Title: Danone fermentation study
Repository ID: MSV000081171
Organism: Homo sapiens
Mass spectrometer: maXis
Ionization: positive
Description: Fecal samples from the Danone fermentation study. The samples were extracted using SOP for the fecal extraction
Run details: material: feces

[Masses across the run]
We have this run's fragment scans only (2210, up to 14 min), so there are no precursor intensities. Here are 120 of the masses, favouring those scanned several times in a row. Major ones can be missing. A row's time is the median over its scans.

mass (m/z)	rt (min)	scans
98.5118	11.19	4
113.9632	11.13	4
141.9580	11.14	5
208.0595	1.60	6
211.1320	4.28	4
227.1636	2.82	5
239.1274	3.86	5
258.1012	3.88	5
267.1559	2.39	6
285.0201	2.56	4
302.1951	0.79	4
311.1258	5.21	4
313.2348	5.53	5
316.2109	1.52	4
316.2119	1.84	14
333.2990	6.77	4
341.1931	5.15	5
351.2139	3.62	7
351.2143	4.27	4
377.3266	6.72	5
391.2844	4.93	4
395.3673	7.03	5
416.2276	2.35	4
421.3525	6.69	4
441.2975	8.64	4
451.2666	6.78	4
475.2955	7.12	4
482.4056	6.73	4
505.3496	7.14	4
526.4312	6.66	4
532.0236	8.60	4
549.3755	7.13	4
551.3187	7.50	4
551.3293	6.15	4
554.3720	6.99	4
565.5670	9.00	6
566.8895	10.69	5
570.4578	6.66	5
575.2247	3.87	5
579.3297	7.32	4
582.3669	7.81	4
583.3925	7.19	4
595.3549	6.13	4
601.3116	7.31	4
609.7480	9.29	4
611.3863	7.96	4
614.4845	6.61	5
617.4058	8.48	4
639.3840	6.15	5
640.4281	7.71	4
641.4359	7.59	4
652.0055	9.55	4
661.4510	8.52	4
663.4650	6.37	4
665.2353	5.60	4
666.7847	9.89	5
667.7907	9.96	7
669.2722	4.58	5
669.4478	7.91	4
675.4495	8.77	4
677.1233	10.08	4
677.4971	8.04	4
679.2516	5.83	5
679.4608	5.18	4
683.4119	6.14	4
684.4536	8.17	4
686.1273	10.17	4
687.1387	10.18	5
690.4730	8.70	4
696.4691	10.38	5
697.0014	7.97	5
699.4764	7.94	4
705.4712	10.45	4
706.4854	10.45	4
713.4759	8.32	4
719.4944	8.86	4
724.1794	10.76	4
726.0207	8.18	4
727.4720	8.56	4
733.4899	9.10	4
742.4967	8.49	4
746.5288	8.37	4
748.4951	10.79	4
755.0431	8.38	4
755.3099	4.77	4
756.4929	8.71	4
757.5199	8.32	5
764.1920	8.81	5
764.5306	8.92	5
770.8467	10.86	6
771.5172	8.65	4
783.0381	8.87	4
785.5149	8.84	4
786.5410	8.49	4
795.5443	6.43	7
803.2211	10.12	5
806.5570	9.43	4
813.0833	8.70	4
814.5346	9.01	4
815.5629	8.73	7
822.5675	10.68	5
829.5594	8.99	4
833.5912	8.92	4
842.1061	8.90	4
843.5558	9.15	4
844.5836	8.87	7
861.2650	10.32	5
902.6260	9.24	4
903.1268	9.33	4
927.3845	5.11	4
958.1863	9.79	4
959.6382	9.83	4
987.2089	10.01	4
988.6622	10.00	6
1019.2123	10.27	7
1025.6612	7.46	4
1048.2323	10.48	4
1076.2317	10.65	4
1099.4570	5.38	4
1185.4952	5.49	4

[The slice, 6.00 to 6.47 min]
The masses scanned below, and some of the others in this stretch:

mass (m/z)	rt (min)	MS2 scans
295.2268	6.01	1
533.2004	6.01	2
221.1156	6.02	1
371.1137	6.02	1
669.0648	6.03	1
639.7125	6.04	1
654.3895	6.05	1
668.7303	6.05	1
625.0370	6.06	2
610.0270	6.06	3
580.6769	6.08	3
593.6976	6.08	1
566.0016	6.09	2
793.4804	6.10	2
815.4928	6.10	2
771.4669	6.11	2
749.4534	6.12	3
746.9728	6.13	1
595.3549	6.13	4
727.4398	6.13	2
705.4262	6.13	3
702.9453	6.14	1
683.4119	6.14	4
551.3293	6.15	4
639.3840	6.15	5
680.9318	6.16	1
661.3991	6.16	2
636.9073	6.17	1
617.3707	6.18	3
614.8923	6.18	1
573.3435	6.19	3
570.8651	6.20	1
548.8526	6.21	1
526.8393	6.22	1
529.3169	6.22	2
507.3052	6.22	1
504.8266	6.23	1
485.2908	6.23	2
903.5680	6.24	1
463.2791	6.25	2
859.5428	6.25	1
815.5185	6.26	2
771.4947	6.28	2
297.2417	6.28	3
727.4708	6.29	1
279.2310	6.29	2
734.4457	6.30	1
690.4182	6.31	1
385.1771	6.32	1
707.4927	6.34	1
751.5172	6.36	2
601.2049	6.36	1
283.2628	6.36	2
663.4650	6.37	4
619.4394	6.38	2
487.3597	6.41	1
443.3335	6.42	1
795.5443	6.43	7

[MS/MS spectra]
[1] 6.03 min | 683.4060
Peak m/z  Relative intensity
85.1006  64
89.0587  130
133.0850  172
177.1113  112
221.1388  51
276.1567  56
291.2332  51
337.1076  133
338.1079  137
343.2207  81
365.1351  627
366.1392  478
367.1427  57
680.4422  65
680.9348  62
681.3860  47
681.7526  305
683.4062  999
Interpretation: Fragments with one fitting formula: 89.0587 C4H9O2+, 85.1006 C6H13+. Possible markers: 89.0587 (polyethylene glycol unit).

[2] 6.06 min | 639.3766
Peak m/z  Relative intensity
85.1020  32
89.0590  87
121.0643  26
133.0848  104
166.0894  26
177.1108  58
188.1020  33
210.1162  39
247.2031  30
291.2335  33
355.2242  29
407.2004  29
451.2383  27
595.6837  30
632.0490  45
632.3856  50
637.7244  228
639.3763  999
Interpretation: Fragments with one fitting formula: 89.0590 C4H9O2+, 85.1020 C6H13+. Possible markers: 89.0590 (polyethylene glycol unit).

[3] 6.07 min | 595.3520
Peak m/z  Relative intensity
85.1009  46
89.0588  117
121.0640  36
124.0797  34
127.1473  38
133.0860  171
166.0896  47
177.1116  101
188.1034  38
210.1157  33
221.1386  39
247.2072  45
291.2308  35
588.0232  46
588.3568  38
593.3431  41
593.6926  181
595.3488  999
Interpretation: Fragments with one fitting formula: 133.0860 C6H13O3+, 127.1473 C9H19+, 89.0588 C4H9O2+, 85.1009 C6H13+. Possible markers: 133.0860 (polyethylene glycol unit), 89.0588 (polyethylene glycol unit).

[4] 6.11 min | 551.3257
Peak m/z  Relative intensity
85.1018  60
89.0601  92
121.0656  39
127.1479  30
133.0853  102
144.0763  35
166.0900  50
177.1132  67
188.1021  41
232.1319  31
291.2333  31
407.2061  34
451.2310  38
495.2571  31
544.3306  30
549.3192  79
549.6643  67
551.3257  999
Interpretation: Fragments with one fitting formula: 144.0763 C5H10N3O2+, 127.1479 C9H19+, 121.0656 C8H9O+, 89.0601 C4H9O2+, 85.1018 C6H13+. Possible markers: 89.0601 (polyethylene glycol unit).

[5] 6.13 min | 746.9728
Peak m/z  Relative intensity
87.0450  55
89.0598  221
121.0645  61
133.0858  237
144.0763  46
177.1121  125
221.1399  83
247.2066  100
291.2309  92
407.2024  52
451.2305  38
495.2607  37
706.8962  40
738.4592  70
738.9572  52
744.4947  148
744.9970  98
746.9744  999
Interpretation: Fragments with one fitting formula: 144.0763 C5H10N3O2+, 89.0598 C4H9O2+. Possible markers: 89.0598 (polyethylene glycol unit).

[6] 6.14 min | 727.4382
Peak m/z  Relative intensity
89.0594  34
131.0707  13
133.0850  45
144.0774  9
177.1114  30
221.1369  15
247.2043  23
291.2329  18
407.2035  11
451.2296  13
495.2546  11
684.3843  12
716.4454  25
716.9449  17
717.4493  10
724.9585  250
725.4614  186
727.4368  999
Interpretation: Fragments with one fitting formula: 131.0707 C6H11O3+, 89.0594 C4H9O2+.

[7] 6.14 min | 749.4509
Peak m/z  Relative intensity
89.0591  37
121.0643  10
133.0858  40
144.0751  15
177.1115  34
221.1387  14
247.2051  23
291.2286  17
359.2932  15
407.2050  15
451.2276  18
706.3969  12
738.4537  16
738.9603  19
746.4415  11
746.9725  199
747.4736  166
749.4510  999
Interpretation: Fragments with one fitting formula: 133.0858 C6H13O3+, 89.0591 C4H9O2+. Possible markers: 133.0858 (polyethylene glycol unit), 89.0591 (polyethylene glycol unit).

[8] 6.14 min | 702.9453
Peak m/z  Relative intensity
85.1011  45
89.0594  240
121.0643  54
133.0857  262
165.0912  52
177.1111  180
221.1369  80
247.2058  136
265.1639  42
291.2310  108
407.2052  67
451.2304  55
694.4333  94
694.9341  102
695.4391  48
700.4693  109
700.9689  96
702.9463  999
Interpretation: Fragments with one fitting formula: 89.0594 C4H9O2+, 85.1011 C6H13+. Possible markers: 89.0594 (polyethylene glycol unit).

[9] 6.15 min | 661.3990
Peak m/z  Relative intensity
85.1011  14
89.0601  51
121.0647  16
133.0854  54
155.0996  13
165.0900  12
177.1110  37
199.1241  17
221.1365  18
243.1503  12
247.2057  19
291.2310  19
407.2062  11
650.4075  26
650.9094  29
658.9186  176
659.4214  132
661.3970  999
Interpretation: Assigned ions: 177.1110 C8H17O4+, 133.0854 C6H13O3+, 89.0601 C4H9O2+. Best ion formula, uncertain: C30H61O15+.

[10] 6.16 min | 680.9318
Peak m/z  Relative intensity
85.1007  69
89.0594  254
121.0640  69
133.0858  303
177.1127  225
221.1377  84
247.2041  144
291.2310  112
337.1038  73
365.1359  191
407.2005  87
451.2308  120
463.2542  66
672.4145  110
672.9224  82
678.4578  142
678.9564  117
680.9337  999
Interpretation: Fragments with one fitting formula: 89.0594 C4H9O2+, 85.1007 C6H13+. Possible markers: 89.0594 (polyethylene glycol unit).

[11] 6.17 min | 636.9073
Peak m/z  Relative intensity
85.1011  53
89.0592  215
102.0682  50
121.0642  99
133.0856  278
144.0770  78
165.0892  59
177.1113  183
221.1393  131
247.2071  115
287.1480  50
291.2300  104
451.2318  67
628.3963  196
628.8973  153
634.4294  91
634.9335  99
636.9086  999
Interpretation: Fragments with one fitting formula: 89.0592 C4H9O2+, 85.1011 C6H13+. Possible markers: 89.0592 (polyethylene glycol unit).

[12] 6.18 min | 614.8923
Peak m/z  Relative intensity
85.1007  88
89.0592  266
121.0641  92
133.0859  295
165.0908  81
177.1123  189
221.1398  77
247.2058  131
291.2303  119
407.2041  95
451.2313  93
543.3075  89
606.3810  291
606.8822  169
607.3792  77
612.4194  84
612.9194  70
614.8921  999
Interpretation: Fragments with one fitting formula: 133.0859 C6H13O3+, 89.0592 C4H9O2+, 85.1007 C6H13+. Possible markers: 133.0859 (polyethylene glycol unit), 89.0592 (polyethylene glycol unit).

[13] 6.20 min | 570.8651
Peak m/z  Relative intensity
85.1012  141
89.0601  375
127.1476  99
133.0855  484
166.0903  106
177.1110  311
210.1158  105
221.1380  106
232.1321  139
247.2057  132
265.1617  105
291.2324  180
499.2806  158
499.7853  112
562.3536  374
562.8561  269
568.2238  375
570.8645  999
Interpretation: Fragments with one fitting formula: 127.1476 C9H19+, 89.0601 C4H9O2+, 85.1012 C6H13+. Possible markers: 89.0601 (polyethylene glycol unit).

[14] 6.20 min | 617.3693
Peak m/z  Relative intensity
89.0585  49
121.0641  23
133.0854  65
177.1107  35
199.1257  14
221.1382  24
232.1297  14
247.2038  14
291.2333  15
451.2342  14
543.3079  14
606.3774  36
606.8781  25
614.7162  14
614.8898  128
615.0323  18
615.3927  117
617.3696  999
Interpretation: Not annotated.

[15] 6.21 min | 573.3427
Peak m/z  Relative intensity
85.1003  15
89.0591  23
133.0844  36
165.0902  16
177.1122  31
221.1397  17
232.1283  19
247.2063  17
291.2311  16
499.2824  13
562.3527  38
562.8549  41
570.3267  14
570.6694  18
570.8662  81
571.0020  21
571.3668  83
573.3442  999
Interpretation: Fragments with one fitting formula: 89.0591 C4H9O2+, 85.1003 C6H13+. Possible markers: 89.0591 (polyethylene glycol unit).

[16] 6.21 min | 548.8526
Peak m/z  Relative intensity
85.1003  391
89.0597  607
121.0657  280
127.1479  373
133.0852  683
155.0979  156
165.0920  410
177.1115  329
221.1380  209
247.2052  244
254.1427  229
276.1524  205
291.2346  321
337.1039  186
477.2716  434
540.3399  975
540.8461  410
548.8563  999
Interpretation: Fragments with one fitting formula: 127.1479 C9H19+, 89.0597 C4H9O2+, 85.1003 C6H13+. Possible markers: 89.0597 (polyethylene glycol unit).

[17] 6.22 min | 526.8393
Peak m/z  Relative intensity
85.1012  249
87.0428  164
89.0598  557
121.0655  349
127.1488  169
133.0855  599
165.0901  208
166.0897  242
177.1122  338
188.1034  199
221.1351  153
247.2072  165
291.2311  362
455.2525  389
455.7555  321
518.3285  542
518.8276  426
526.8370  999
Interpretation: Fragments with one fitting formula: 127.1488 C9H19+, 121.0655 C8H9O+, 89.0598 C4H9O2+, 85.1012 C6H13+. Possible markers: 89.0598 (polyethylene glycol unit).

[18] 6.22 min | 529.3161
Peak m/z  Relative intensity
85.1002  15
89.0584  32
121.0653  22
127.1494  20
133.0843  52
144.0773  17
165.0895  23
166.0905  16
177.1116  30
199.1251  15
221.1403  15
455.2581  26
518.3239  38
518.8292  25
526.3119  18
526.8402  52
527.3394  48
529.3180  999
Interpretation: Best ion formula, uncertain: C31H45O7+. This scan alone may not settle the call.

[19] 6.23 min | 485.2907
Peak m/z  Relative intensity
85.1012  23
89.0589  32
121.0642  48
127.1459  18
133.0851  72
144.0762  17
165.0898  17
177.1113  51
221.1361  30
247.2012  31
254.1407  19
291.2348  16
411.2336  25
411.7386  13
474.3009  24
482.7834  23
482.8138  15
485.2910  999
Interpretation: Fragments with one fitting formula: 144.0762 C5H10N3O2+, 89.0589 C4H9O2+, 85.1012 C6H13+. Possible markers: 89.0589 (polyethylene glycol unit).

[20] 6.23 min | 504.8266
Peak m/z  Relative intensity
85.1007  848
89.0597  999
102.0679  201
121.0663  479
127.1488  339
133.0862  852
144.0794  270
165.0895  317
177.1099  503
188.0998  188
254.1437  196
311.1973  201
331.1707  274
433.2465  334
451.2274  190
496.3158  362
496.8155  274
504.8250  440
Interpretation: Fragments with one fitting formula: 133.0862 C6H13O3+, 127.1488 C9H19+, 89.0597 C4H9O2+, 85.1007 C6H13+. Possible markers: 133.0862 (polyethylene glycol unit), 89.0597 (polyethylene glycol unit).

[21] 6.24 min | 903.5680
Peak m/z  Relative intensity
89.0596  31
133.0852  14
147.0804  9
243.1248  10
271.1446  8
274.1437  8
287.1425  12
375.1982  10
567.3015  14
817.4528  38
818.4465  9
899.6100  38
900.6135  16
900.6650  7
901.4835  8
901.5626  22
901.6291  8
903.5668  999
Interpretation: Best ion formula, uncertain: C45H84NaO16+. This ion alone may not settle the call.

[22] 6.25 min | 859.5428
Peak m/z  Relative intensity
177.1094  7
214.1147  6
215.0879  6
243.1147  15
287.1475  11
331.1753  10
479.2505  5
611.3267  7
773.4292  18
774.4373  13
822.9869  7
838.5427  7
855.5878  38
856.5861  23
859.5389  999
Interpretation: Best ion formula, uncertain: C43H80NaO15+. This scan alone may not settle the call.

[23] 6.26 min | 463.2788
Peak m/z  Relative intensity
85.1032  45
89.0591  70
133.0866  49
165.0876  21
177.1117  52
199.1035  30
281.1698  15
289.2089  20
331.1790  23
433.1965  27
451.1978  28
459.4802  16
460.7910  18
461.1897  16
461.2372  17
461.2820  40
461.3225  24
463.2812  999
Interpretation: Fragments with one fitting formula: 133.0866 C6H13O3+, 89.0591 C4H9O2+. Possible markers: 133.0866 (polyethylene glycol unit), 89.0591 (polyethylene glycol unit).

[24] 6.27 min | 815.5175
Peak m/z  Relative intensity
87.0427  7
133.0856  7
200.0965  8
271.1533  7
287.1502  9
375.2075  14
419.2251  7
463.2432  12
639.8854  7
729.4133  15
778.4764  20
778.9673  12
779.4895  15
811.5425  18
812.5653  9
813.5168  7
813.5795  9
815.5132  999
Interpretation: Best ion formula, uncertain: C41H76NaO14+. This ion alone may not settle the call.

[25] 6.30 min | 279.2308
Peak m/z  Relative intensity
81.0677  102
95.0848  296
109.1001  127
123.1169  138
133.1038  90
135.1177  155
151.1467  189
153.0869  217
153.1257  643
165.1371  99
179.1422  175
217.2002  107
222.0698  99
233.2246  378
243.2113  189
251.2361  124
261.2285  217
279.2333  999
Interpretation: Mass differences fit CO to 251.2361, CH2O2 to 233.2246. Best ion formula, uncertain: C18H31O2+.

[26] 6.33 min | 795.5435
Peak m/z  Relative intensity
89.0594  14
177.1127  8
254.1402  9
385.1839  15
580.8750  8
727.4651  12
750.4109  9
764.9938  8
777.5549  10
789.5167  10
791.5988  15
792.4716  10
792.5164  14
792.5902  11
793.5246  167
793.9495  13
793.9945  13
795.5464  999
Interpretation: Best ion formula, uncertain: C39H80NaO14+. This ion alone may not settle the call.

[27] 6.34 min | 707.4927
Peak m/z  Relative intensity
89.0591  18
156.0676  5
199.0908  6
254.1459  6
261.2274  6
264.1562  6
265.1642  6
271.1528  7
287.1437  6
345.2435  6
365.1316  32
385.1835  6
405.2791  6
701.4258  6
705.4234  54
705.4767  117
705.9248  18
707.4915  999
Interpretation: Best ion formula, uncertain: C35H72NaO12+. This ion alone may not settle the call.

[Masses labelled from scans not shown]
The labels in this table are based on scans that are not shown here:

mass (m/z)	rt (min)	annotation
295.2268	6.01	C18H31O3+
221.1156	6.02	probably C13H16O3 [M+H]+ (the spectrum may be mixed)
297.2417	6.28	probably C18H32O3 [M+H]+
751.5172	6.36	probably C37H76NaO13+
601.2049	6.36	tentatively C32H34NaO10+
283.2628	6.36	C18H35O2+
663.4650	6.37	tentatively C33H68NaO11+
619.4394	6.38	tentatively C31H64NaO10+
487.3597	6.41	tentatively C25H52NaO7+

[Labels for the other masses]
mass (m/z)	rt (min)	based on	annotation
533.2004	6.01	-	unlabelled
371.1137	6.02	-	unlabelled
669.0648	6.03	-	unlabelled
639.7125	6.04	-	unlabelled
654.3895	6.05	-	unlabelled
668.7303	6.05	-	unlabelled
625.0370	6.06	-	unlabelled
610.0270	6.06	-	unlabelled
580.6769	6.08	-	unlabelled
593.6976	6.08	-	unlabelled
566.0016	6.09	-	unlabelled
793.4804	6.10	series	likely a PEG-type polymer or detergent, in a series with steps of C2H4O
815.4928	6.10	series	likely a PEG-type polymer or detergent, in a series with steps of C2H4O
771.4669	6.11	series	likely a PEG-type polymer or detergent, in a series with steps of C2H4O
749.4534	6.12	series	likely a PEG-type polymer or detergent, in a series with steps of C2H4O
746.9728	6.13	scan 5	unlabelled
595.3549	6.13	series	likely a PEG-type polymer or detergent, in a series with steps of C2H4O
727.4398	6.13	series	likely a PEG-type polymer or detergent, in a series with steps of C2H4O
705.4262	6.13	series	likely a PEG-type polymer or detergent, in a series with steps of C2H4O
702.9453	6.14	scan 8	unlabelled
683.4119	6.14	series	likely a PEG-type polymer or detergent, in a series with steps of C2H4O
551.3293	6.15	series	likely a PEG-type polymer or detergent, in a series with steps of C2H4O
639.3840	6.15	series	likely a PEG-type polymer or detergent, in a series with steps of C2H4O
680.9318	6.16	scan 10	unlabelled
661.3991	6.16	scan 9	tentatively C30H61O15+, in a PEG-type series, so probably a contaminant
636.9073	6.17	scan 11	unlabelled
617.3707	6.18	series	likely a PEG-type polymer or detergent, in a series with steps of C2H4O
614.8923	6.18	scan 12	unlabelled
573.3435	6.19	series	likely a PEG-type polymer or detergent, in a series with steps of C2H4O
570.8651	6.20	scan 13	unlabelled
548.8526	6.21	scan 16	unlabelled
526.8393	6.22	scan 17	unlabelled
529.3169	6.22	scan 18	tentatively C31H45O7+, in a PEG-type series, so probably a contaminant
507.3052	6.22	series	likely a PEG-type polymer or detergent, in a series with steps of C2H4O
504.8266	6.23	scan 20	unlabelled
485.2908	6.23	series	likely a PEG-type polymer or detergent, in a series with steps of C2H4O
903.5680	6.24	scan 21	tentatively C45H84NaO16+, in a PEG-type series, so probably a contaminant
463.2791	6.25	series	likely a PEG-type polymer or detergent, in a series with steps of C2H4O
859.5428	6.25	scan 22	tentatively C43H80NaO15+, in a PEG-type series, so probably a contaminant
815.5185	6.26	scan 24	tentatively C41H76NaO14+, in a PEG-type series, so probably a contaminant
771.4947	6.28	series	likely a PEG-type polymer or detergent, in a series with steps of C2H4O
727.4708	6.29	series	likely a PEG-type polymer or detergent, in a series with steps of C2H4O
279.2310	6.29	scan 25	tentatively C18H31O2+
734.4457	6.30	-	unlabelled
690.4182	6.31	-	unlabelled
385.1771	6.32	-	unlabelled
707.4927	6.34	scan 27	tentatively C35H72NaO12+
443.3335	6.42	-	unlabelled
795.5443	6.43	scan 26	tentatively C39H80NaO14+